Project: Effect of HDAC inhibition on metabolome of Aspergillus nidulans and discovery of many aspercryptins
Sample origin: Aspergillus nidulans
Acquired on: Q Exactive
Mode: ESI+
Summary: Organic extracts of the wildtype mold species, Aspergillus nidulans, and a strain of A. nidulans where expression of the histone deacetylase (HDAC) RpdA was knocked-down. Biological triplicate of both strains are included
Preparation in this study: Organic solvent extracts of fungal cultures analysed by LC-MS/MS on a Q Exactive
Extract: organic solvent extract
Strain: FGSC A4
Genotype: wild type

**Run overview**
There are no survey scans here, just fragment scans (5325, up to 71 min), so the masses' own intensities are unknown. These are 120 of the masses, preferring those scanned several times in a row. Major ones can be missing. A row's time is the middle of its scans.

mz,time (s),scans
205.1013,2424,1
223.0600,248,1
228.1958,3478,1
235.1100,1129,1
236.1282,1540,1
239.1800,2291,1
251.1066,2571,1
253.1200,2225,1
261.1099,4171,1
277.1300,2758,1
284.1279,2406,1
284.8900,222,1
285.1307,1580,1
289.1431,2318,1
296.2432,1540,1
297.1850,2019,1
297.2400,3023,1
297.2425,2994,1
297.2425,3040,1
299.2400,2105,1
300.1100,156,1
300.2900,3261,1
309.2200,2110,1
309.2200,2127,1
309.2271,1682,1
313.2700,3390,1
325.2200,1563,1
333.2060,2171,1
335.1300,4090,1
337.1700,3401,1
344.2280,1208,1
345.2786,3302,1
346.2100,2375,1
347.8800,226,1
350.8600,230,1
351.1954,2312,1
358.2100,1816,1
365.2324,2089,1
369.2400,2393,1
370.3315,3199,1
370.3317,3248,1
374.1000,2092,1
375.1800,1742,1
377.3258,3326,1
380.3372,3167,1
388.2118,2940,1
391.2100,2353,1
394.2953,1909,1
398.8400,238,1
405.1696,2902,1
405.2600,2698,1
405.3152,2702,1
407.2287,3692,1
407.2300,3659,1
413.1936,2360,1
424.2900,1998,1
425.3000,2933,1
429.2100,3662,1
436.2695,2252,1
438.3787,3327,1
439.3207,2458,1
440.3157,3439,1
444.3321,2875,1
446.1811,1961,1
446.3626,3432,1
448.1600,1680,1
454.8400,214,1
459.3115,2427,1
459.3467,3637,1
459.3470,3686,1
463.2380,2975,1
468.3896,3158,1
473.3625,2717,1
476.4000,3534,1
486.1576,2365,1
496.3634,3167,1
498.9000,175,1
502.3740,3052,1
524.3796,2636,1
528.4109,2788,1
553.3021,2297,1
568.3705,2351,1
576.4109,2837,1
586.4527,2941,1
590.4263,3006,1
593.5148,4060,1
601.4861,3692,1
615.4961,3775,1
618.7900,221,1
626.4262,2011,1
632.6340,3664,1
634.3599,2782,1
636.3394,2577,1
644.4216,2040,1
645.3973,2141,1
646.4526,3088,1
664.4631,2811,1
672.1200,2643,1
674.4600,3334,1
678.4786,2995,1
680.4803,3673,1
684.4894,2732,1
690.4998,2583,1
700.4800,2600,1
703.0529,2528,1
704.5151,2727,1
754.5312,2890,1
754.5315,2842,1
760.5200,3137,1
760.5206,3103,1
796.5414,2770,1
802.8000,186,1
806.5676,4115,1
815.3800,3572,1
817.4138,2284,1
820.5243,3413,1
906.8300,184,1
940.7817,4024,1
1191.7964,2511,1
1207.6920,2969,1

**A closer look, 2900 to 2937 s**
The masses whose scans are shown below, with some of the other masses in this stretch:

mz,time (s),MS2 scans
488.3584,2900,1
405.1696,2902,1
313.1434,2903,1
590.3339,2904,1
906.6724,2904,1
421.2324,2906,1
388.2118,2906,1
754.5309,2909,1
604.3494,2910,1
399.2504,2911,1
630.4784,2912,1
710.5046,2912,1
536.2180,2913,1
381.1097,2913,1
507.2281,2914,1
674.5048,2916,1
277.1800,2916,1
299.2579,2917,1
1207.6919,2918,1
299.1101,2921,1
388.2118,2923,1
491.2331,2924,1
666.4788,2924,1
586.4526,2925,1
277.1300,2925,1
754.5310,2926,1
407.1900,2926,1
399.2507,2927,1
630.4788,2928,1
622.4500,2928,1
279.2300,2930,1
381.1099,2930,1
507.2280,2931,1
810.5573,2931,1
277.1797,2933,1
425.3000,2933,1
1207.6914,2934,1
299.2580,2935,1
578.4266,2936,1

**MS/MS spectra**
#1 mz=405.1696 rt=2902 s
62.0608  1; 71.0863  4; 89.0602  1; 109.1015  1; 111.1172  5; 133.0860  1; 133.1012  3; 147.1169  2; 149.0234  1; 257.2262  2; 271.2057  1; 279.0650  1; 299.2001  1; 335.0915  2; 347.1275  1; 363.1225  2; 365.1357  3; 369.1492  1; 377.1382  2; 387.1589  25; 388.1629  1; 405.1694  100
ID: C25H25O5+; most likely C25H24O5 as [M+H]+. No structure assigned. Confidence 0.87.
Peak assignments: 405.1694 precursor; 387.1589 C25H23O4+; 377.1382 C23H21O5+; 363.1225 C22H19O5+; 347.1275 C22H19O4+; 335.0915 C20H15O5+; 149.0234 C8H5O3+; 147.1169 C11H15+; 133.1012 C10H13+; 111.1172 C8H15+; 71.0863 C5H11+
Structure candidates for C25H24O5 [M+H]+, most likely first: Inophyllum D, CC1Oc2c3c(c4c(-c5ccccc5)cc(=O)oc4c2C(O)C1C)OC(C)(C)C=C3 0.32; other 0.68

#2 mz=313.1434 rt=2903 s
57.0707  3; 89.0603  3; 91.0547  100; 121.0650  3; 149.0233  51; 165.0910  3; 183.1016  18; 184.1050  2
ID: The ion is C19H21O4+. Confidence 1.00.
Peak assignments: 183.1016 C10H15O3+; 149.0233 C8H5O3+; 91.0547 C7H7+

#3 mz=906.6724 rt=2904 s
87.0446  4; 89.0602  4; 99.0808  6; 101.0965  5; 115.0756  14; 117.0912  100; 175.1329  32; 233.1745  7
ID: Likely CC(O)COC(C)COC(C)COC(C)COC(C)COC(C)COC(C)COC(C)COC(C)COC(C)COC(C)COC(C)COC(C)COC(C)COC(C)CO (C45H92O16, [M+NH4]+). Confidence 0.77. Class: Organooxygen compounds.
Peak assignments: 233.1745 C12H25O4+; 175.1329 C9H19O3+; 117.0912 C6H13O2+; 115.0756 C6H11O2+; 101.0965 C6H13O+; 99.0808 C6H11O+; 87.0446 C4H7O2+
Structure candidates for C45H92O16 [M+NH4]+, most likely first: CC(O)COC(C)COC(C)COC(C)COC(C)COC(C)COC(C)COC(C)COC(C)COC(C)COC(C)COC(C)COC(C)COC(C)COC(C)CO 0.77; other 0.23

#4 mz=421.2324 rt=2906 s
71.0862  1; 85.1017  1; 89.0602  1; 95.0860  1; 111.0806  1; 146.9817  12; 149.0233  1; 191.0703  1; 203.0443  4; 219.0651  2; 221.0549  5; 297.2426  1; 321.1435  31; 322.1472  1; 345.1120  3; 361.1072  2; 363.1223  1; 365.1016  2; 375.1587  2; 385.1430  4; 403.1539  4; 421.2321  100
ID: Tentatively Tri(butoxyethyl)phosphate, CCCCOCCOP(=O)(OCCOCCCC)OCCOCCCC (C18H39O7P, [M+Na]+). Confidence 0.58. Class: Organic phosphoric acids and derivatives.
Peak assignments: 421.2321 precursor; 321.1435 C12H27NaO6P+; 221.0549 C6H15NaO5P+; 203.0443 C6H13NaO4P+; 146.9817 C2H5NaO4P+; 71.0862 C5H11+
Structure candidates for C18H39O7P [M+Na]+, most likely first: Tri(butoxyethyl)phosphate, CCCCOCCOP(=O)(OCCOCCCC)OCCOCCCC 0.66; other 0.34

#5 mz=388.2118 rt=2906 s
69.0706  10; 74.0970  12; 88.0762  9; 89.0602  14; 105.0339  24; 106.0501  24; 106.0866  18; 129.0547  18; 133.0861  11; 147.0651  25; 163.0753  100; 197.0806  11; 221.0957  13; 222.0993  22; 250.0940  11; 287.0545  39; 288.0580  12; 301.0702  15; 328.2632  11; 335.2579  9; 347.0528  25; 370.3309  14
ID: Ion formula probably C22H30NO5+. Confidence 0.83.
Peak assignments: 197.0806 C10H13O4+; 163.0753 C10H11O2+; 147.0651 C6H11O4+; 129.0547 C6H9O3+; 106.0866 C4H12NO2+; 106.0501 C3H8NO3+; 105.0339 C7H5O+; 88.0762 C4H10NO+; 74.0970 C4H12N+; 69.0706 C5H9+

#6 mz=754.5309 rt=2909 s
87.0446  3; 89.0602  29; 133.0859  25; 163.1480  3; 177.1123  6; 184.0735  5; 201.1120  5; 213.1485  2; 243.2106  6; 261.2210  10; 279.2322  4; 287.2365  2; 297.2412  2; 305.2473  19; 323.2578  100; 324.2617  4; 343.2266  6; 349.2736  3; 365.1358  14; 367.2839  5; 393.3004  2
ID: C38H76NO13+; most likely C38H72O13 as [M+NH4]+. No structure assigned. Confidence 0.81.
Peak assignments: 343.2266 C22H31O3+; 323.2578 C20H35O3+; 305.2473 C20H33O2+; 261.2210 C18H29O+; 243.2106 C18H27+; 201.1120 C10H17O4+; 177.1123 C8H17O4+; 133.0859 C6H13O3+; 89.0602 C4H9O2+

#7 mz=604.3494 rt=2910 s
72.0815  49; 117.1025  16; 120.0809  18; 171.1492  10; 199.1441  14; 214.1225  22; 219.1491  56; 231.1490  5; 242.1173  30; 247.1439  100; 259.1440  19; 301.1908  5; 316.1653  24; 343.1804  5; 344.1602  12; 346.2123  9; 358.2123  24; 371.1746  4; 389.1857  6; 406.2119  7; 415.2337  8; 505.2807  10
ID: [M+H]+ of C34H45N5O5; a weak lead is Nidulanin A, C=CC(C)(C)Nc1ccccc1C(=O)CC1NC(=O)C(C(C)C)NC(=O)C(C(C)C)NC(=O)C(Cc2ccccc2)NC1=O or something close to it. Confidence 0.57. Class: Carboxylic acids and derivatives.
Peak assignments: 505.2807 C29H37N4O4+; 415.2337 C22H31N4O4+; 358.2123 C20H28N3O3+; 346.2123 C19H28N3O3+; 344.1602 C18H22N3O4+; 316.1653 C17H22N3O3+; 259.1440 C15H19N2O2+; 247.1439 C14H19N2O2+; 242.1173 C15H16NO2+; 231.1490 C14H19N2O+; 219.1491 C13H19N2O+; 214.1225 C14H16NO+; 199.1441 C10H19N2O2+; 171.1492 C9H19N2O+; 120.0809 C8H10N+; 117.1025 C5H13N2O+; 72.0815 C4H10N+

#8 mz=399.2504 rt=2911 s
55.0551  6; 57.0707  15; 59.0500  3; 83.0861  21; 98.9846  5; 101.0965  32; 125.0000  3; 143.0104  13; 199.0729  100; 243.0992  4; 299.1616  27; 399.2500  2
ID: Comes out with scan 4, and the two masses fit one molecule, C18H39O7P, as [M+Na]+ there and [M+H]+ here. Tri(butoxyethyl)phosphate, C18H39O7P, [M+H]+, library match (level 2). SMILES CCCCOCCOP(=O)(OCCOCCCC)OCCOCCCC.
Peak assignments: 399.2500 precursor; 299.1616 C12H28O6P+; 243.0992 C8H20O6P+; 199.0729 C6H16O5P+; 143.0104 C2H8O5P+; 125.0000 C2H6O4P+; 101.0965 C6H13O+; 98.9846 H4O4P+; 83.0861 C6H11+; 59.0500 C3H7O+; 57.0707 C4H9+

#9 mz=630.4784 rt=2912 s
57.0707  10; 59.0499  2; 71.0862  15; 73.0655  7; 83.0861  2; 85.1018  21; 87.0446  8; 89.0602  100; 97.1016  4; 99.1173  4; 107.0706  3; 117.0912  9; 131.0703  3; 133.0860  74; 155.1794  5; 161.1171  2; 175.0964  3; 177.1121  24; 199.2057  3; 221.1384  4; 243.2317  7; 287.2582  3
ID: [M+NH4]+ of C31H64O11; a weak lead is CCCCCCCCCCCOCCOCCOCCOCCOCCOCCOCCOCCOCCOCCO or something close to it. Confidence 0.60. Class: Organooxygen compounds.
Peak assignments: 243.2317 C15H31O2+; 221.1384 C10H21O5+; 177.1121 C8H17O4+; 155.1794 C11H23+; 133.0860 C6H13O3+; 117.0912 C6H13O2+; 99.1173 C7H15+; 97.1016 C7H13+; 89.0602 C4H9O2+; 87.0446 C4H7O2+; 85.1018 C6H13+; 73.0655 C4H9O+; 71.0862 C5H11+; 57.0707 C4H9+

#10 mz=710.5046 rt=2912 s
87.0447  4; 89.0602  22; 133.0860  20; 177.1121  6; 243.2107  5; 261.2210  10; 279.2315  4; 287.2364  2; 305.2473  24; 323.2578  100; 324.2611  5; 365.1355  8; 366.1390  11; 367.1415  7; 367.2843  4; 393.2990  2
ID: C36H72NO12+; most likely C36H68O12 as [M+NH4]+. No structure assigned. Confidence 0.79.
Peak assignments: 367.2843 C22H39O4+; 323.2578 C20H35O3+; 305.2473 C20H33O2+; 261.2210 C18H29O+; 243.2107 C18H27+; 177.1121 C8H17O4+; 133.0860 C6H13O3+; 89.0602 C4H9O2+

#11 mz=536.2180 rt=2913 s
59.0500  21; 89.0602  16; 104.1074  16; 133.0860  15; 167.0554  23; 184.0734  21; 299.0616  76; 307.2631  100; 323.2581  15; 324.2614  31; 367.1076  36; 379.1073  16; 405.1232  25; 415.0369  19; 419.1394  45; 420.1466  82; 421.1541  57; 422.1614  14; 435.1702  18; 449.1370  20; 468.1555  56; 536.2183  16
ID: Losses from the precursor: C5H8 to 468.1555. By mass alone: 133.0860 C6H13O3+, 104.1074 C5H14NO+, 89.0602 C4H9O2+. Often a marker: 104.1074 (choline), 89.0602 (polyethylene glycol unit); isomers are possible.

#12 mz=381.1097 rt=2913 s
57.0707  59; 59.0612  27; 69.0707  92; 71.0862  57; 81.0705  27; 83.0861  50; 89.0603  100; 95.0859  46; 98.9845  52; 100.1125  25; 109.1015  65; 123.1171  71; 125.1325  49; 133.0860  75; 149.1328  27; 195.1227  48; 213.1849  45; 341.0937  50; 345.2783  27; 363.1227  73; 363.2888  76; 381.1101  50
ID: Ion formula probably C20H22KO5+. Confidence 0.65.
Peak assignments: 381.1101 precursor; 149.1328 C11H17+; 125.1325 C9H17+; 123.1171 C9H15+; 109.1015 C8H13+; 98.9845 C2H4KO2+; 95.0859 C7H11+; 83.0861 C6H11+; 81.0705 C6H9+; 71.0862 C5H11+; 69.0707 C5H9+; 57.0707 C4H9+

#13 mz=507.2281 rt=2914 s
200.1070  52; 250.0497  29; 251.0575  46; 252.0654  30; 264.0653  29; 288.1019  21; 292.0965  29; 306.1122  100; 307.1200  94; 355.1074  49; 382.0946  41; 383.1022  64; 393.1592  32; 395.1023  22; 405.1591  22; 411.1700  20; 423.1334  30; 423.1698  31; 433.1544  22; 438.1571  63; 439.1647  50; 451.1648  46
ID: C32H31N2O4+; most likely C32H30N2O4 as [M+H]+. No structure assigned. Confidence 0.99.
Peak assignments: 451.1648 C28H23N2O4+; 438.1571 C27H22N2O4+•; 433.1544 C28H21N2O3+; 411.1700 C26H23N2O3+; 395.1023 C24H15N2O4+; 382.0946 C23H14N2O4+•; 355.1074 C22H15N2O3+; 307.1200 C19H17NO3+•; 306.1122 C19H16NO3+; 288.1019 C19H14NO2+; 264.0653 C16H10NO3+; 252.0654 C15H10NO3+; 251.0575 C15H9NO3+•; 250.0497 C15H8NO3+; 200.1070 C13H14NO+
Structure candidates for C32H30N2O4 [M+H]+, most likely first: Asterriquinone CT5, CC(C)=CCc1[nH]c2ccccc2c1C1=C(O)C(=O)C(c2c(CC=C(C)C)[nH]c3ccccc23)=C(O)C1=O 0.16; CC(C)=CCc1ccc2c(C3=C(O)C(=O)C(c4c(CC=C(C)C)[nH]c5ccccc45)=C(O)C3=O)c[nH]c2c1 0.07; Demethylasterriquinone B1, C=CC(C)(C)c1[nH]c2ccccc2c1C1=C(O)C(=O)C(c2c[nH]c3c(CC=C(C)C)cccc23)=C(O)C1=O 0.04; other 0.73

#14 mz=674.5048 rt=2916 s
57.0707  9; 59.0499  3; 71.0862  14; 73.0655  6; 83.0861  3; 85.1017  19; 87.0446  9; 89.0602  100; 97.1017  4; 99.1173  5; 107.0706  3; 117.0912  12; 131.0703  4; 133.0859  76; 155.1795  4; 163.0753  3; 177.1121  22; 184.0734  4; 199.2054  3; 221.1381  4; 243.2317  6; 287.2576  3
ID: [M+NH4]+ of C33H68O12; a weak lead is CCCCCCCCCCCOCCOCCOCCOCCOCCOCCOCCOCCOCCOCCOCCO or something close to it. Confidence 0.61. Class: Organooxygen compounds.
Peak assignments: 243.2317 C15H31O2+; 177.1121 C8H17O4+; 155.1795 C11H23+; 133.0859 C6H13O3+; 131.0703 C6H11O3+; 117.0912 C6H13O2+; 99.1173 C7H15+; 97.1017 C7H13+; 89.0602 C4H9O2+; 87.0446 C4H7O2+; 85.1017 C6H13+; 73.0655 C4H9O+; 71.0862 C5H11+; 57.0707 C4H9+

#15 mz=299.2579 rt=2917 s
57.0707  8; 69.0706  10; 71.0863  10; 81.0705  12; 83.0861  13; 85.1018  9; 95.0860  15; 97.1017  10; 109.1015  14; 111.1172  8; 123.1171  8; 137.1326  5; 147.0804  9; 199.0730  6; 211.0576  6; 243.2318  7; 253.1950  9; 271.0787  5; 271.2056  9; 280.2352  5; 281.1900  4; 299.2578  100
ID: The ion is C18H35O3+. Confidence 1.00.
Peak assignments: 299.2578 precursor; 243.2318 C15H31O2+; 137.1326 C10H17+; 123.1171 C9H15+; 111.1172 C8H15+; 109.1015 C8H13+; 97.1017 C7H13+; 95.0860 C7H11+; 85.1018 C6H13+; 83.0861 C6H11+; 81.0705 C6H9+; 71.0863 C5H11+; 69.0706 C5H9+; 57.0707 C4H9+

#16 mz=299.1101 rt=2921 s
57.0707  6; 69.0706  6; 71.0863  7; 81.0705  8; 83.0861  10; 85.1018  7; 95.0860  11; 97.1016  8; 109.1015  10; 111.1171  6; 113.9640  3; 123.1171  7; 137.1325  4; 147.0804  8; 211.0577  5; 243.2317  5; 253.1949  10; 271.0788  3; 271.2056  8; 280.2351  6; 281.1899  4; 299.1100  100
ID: Likely Triethyl citrate, CCOC(=O)CC(O)(CC(=O)OCC)C(=O)OCC or a close isomer (C12H20O7, [M+Na]+). A better scan would help confirm this. Confidence 0.73.
Peak assignments: 299.1100 precursor; 271.0788 C10H16NaO7+; 211.0577 C8H12NaO5+; 147.0804 C10H11O+; 137.1325 C10H17+; 123.1171 C9H15+; 111.1171 C8H15+; 109.1015 C8H13+; 97.1016 C7H13+; 95.0860 C7H11+; 85.1018 C6H13+; 83.0861 C6H11+; 81.0705 C6H9+; 71.0863 C5H11+; 69.0706 C5H9+; 57.0707 C4H9+
Structure candidates for C12H20O7 [M+Na]+, most likely first: Triethyl citrate, CCOC(=O)CC(O)(CC(=O)OCC)C(=O)OCC 0.40; CCOC(=O)C(O)C1CCC(C(O)C(=O)OCC)O1 0.03; other 0.57

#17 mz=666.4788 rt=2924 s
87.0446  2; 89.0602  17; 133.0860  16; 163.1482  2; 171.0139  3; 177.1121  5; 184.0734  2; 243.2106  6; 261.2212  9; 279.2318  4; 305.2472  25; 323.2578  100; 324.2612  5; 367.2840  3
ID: Ion formula probably C34H68NO11+. Confidence 0.74.
Peak assignments: 323.2578 C20H35O3+; 305.2472 C20H33O2+; 261.2212 C18H29O+; 243.2106 C18H27+; 177.1121 C8H17O4+; 133.0860 C6H13O3+; 89.0602 C4H9O2+
Structure candidates for C34H64O11 [M+NH4]+, most likely first: O=CCCCCCCCC=CCCCCCCCC(=O)OCCOCCOCCOCCOCCOCCOCCOCCO (in silico) 0.07; CCCCCC1OC1CC=CCCCCCCCC(=O)OCCOCCOCCOCCOCCOCCOCCOCCO (in silico) 0.04; other 0.89

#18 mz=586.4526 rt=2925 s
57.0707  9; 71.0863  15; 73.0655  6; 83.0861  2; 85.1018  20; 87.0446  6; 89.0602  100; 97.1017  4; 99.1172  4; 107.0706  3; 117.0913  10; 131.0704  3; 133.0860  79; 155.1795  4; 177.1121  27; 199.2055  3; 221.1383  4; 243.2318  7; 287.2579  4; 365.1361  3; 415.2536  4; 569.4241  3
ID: [M+NH4]+ of C29H60O10; a weak lead is CCCCCCCCCCCOCCOCCOCCOCCOCCOCCOCCOCCOCCO or something close to it. Confidence 0.62. Class: Organooxygen compounds.
Peak assignments: 287.2579 C17H35O3+; 243.2318 C15H31O2+; 221.1383 C10H21O5+; 177.1121 C8H17O4+; 155.1795 C11H23+; 133.0860 C6H13O3+; 117.0913 C6H13O2+; 99.1172 C7H15+; 97.1017 C7H13+; 89.0602 C4H9O2+; 87.0446 C4H7O2+; 85.1018 C6H13+; 73.0655 C4H9O+; 71.0863 C5H11+; 57.0707 C4H9+

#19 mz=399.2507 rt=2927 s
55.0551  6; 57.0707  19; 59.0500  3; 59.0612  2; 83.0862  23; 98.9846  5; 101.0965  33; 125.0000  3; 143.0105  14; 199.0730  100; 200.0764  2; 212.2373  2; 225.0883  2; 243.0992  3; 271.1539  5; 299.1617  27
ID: Putatively Tri(butoxyethyl)phosphate (C18H39O7P, [M+H]+): CCCCOCCOP(=O)(OCCOCCCC)OCCOCCCC. Class: Organic phosphoric acids and derivatives.
Peak assignments: 299.1617 C12H28O6P+; 243.0992 C8H20O6P+; 225.0883 C8H18O5P+; 199.0730 C6H16O5P+; 143.0105 C2H8O5P+; 125.0000 C2H6O4P+; 101.0965 C6H13O+; 98.9846 H4O4P+; 83.0862 C6H11+; 59.0500 C3H7O+; 57.0707 C4H9+

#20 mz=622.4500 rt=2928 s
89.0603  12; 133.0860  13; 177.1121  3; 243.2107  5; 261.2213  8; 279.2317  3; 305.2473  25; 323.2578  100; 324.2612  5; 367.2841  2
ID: By mass alone: 133.0860 C6H13O3+, 89.0603 C4H9O2+.

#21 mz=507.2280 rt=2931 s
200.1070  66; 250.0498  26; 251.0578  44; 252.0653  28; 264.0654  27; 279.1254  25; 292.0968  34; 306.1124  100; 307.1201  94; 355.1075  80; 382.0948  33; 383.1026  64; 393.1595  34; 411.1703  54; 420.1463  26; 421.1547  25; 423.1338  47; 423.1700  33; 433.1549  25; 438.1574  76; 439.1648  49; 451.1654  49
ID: C32H31N2O4+; most likely C32H30N2O4 as [M+H]+. No structure assigned. Confidence 0.99.
Peak assignments: 451.1654 C28H23N2O4+; 439.1648 C27H23N2O4+; 438.1574 C27H22N2O4+•; 433.1549 C28H21N2O3+; 423.1700 C27H23N2O3+; 423.1338 C26H19N2O4+; 421.1547 C27H21N2O3+; 411.1703 C26H23N2O3+; 393.1595 C26H21N2O2+; 383.1026 C23H15N2O4+; 382.0948 C23H14N2O4+•; 355.1075 C22H15N2O3+; 307.1201 C19H17NO3+•; 306.1124 C19H16NO3+; 292.0968 C18H14NO3+; 279.1254 C18H17NO2+•; 264.0654 C16H10NO3+; 252.0653 C15H10NO3+; 251.0578 C15H9NO3+•; 250.0498 C15H8NO3+; 200.1070 C13H14NO+
Structure candidates for C32H30N2O4 [M+H]+, most likely first: Asterriquinone CT5, CC(C)=CCc1[nH]c2ccccc2c1C1=C(O)C(=O)C(c2c(CC=C(C)C)[nH]c3ccccc23)=C(O)C1=O 0.16; CC(C)=CCc1ccc2c(C3=C(O)C(=O)C(c4c(CC=C(C)C)[nH]c5ccccc45)=C(O)C3=O)c[nH]c2c1 0.07; Demethylasterriquinone B1, C=CC(C)(C)c1[nH]c2ccccc2c1C1=C(O)C(=O)C(c2c[nH]c3c(CC=C(C)C)cccc23)=C(O)C1=O 0.04; other 0.73

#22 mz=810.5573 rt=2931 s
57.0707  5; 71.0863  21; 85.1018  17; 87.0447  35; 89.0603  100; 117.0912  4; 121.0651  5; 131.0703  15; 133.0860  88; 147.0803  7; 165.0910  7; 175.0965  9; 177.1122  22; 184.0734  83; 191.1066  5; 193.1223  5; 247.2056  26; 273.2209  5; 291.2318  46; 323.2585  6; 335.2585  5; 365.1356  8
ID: By mass alone: 133.0860 C6H13O3+, 131.0703 C6H11O3+, 121.0651 C8H9O+, 89.0603 C4H9O2+, 87.0447 C4H7O2+, 85.1018 C6H13+, 71.0863 C5H11+. Often a marker: 133.0860 (polyethylene glycol unit), 89.0603 (polyethylene glycol unit); isomers are possible.

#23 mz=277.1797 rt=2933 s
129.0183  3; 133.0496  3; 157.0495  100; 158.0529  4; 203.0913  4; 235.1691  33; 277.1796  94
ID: Ion formula probably C17H25O3+. This spectrum alone may not be enough to confirm it.

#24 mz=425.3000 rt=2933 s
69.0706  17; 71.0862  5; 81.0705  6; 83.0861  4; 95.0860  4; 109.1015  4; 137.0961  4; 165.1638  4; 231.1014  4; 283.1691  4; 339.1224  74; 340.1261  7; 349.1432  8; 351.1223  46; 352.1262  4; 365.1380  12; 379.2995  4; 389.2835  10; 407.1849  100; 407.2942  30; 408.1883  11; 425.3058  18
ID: By mass alone: 81.0705 C6H9+, 69.0706 C5H9+.

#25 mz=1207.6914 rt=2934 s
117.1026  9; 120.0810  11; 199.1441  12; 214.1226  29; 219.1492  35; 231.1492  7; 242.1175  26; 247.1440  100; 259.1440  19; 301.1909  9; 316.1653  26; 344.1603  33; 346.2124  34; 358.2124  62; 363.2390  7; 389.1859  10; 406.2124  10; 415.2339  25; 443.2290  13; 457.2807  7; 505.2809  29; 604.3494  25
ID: [2M+H]+ of C34H45N5O5; a weak lead is Nidulanin A, C=CC(C)(C)Nc1ccccc1C(=O)CC1NC(=O)C(C(C)C)NC(=O)C(C(C)C)NC(=O)C(Cc2ccccc2)NC1=O or something close to it. This ion alone may not settle the call. Confidence 0.52.
Peak assignments: 259.1440 C15H19N2O2+; 247.1440 C14H19N2O2+; 242.1175 C15H16NO2+; 231.1492 C14H19N2O+; 219.1492 C13H19N2O+; 214.1226 C14H16NO+; 199.1441 C10H19N2O2+; 120.0810 C8H10N+; 117.1026 C5H13N2O+

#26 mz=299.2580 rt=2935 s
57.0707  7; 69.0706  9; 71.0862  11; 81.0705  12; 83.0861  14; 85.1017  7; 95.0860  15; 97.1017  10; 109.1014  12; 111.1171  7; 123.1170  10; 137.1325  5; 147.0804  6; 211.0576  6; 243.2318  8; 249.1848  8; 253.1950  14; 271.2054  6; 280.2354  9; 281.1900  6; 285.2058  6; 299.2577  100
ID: The ion is C18H35O3+. Confidence 1.00.
Peak assignments: 299.2577 precursor; 243.2318 C15H31O2+; 137.1325 C10H17+; 123.1170 C9H15+; 111.1171 C8H15+; 109.1014 C8H13+; 97.1017 C7H13+; 95.0860 C7H11+; 85.1017 C6H13+; 83.0861 C6H11+; 81.0705 C6H9+; 71.0862 C5H11+; 69.0706 C5H9+; 57.0707 C4H9+
Structure candidates, most likely first: FA 18:1+1O, CCCCCCCCC1OC1CCCCCCCC(=O)O as [M+H]+ 0.10; 9,10-Dihydroxystearic acid, CCCCCCCCC(O)C(O)CCCCCCCC(=O)O as [M+H-H2O]+ 0.05; other 0.85

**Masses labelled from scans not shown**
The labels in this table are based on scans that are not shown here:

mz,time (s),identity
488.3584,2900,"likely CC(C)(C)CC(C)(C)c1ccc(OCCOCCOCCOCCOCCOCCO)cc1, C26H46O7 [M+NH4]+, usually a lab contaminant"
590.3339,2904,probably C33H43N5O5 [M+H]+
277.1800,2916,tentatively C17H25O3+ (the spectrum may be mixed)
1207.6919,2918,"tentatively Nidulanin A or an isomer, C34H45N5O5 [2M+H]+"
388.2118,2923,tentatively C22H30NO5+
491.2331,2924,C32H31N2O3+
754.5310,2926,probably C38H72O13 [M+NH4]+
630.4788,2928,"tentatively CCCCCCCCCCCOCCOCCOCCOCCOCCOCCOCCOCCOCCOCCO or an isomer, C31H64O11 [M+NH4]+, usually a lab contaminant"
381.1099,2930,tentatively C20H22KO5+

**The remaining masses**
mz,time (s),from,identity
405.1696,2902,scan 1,probably C25H24O5 [M+H]+
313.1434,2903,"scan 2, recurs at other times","C19H21O4+ (perhaps background, or a peak's tail)"
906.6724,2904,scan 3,"likely CC(O)COC(C)COC(C)COC(C)COC(C)COC(C)COC(C)COC(C)COC(C)COC(C)COC(C)COC(C)COC(C)COC(C)COC(C)CO, C45H92O16 [M+NH4]+, usually a lab contaminant"
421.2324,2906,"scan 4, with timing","probably [M+Na]+ of the molecule that gives 399.2504 (putatively Tri(butoxyethyl)phosphate), usually a lab contaminant"
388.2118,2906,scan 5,tentatively C22H30NO5+
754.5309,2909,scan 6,probably C38H72O13 [M+NH4]+
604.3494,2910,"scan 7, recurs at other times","tentatively Nidulanin A or an isomer, C34H45N5O5 [M+H]+ (perhaps background, or a peak's tail)"
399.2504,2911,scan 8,"putatively Tri(butoxyethyl)phosphate, C18H39O7P [M+H]+, usually a lab contaminant"
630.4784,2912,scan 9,"tentatively CCCCCCCCCCCOCCOCCOCCOCCOCCOCCOCCOCCOCCOCCO or an isomer, C31H64O11 [M+NH4]+, usually a lab contaminant"
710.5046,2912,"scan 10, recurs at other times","probably C36H68O12 [M+NH4]+ (perhaps background, or a peak's tail)"
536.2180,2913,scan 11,unassigned
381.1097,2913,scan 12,tentatively C20H22KO5+
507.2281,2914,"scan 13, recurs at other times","probably C32H30N2O4 [M+H]+ (perhaps background, or a peak's tail)"
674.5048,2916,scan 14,"tentatively CCCCCCCCCCCOCCOCCOCCOCCOCCOCCOCCOCCOCCOCCOCCO or an isomer, C33H68O12 [M+NH4]+, usually a lab contaminant"
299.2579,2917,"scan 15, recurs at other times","C18H35O3+ (perhaps background, or a peak's tail)"
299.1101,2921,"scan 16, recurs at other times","likely Triethyl citrate or an isomer, C12H20O7 [M+Na]+, usually a lab contaminant (perhaps background, or a peak's tail)"
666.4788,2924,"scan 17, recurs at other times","tentatively C34H68NO11+ (perhaps background, or a peak's tail)"
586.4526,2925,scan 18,"tentatively CCCCCCCCCCCOCCOCCOCCOCCOCCOCCOCCOCCOCCO or an isomer, C29H60O10 [M+NH4]+, usually a lab contaminant"
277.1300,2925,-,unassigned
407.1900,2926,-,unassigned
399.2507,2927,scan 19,"putatively Tri(butoxyethyl)phosphate, C18H39O7P [M+H]+, usually a lab contaminant"
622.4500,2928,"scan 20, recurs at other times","unassigned (perhaps background, or a peak's tail)"
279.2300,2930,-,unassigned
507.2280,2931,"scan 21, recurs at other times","probably C32H30N2O4 [M+H]+ (perhaps background, or a peak's tail)"
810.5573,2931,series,"likely a PEG-type polymer or detergent, in a series with steps of C2H4O"
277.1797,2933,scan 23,tentatively C17H25O3+
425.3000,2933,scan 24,unassigned
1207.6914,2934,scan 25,"tentatively Nidulanin A or an isomer, C34H45N5O5 [2M+H]+"
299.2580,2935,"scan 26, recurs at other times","C18H35O3+ (perhaps background, or a peak's tail)"
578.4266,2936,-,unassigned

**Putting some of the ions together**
- At 2911 s, 2 masses probably come from one molecule, putatively Tri(butoxyethyl)phosphate (C18H39O7P), usually a lab contaminant: 399.2504 [M+H]+ and 421.2324 [M+Na]+.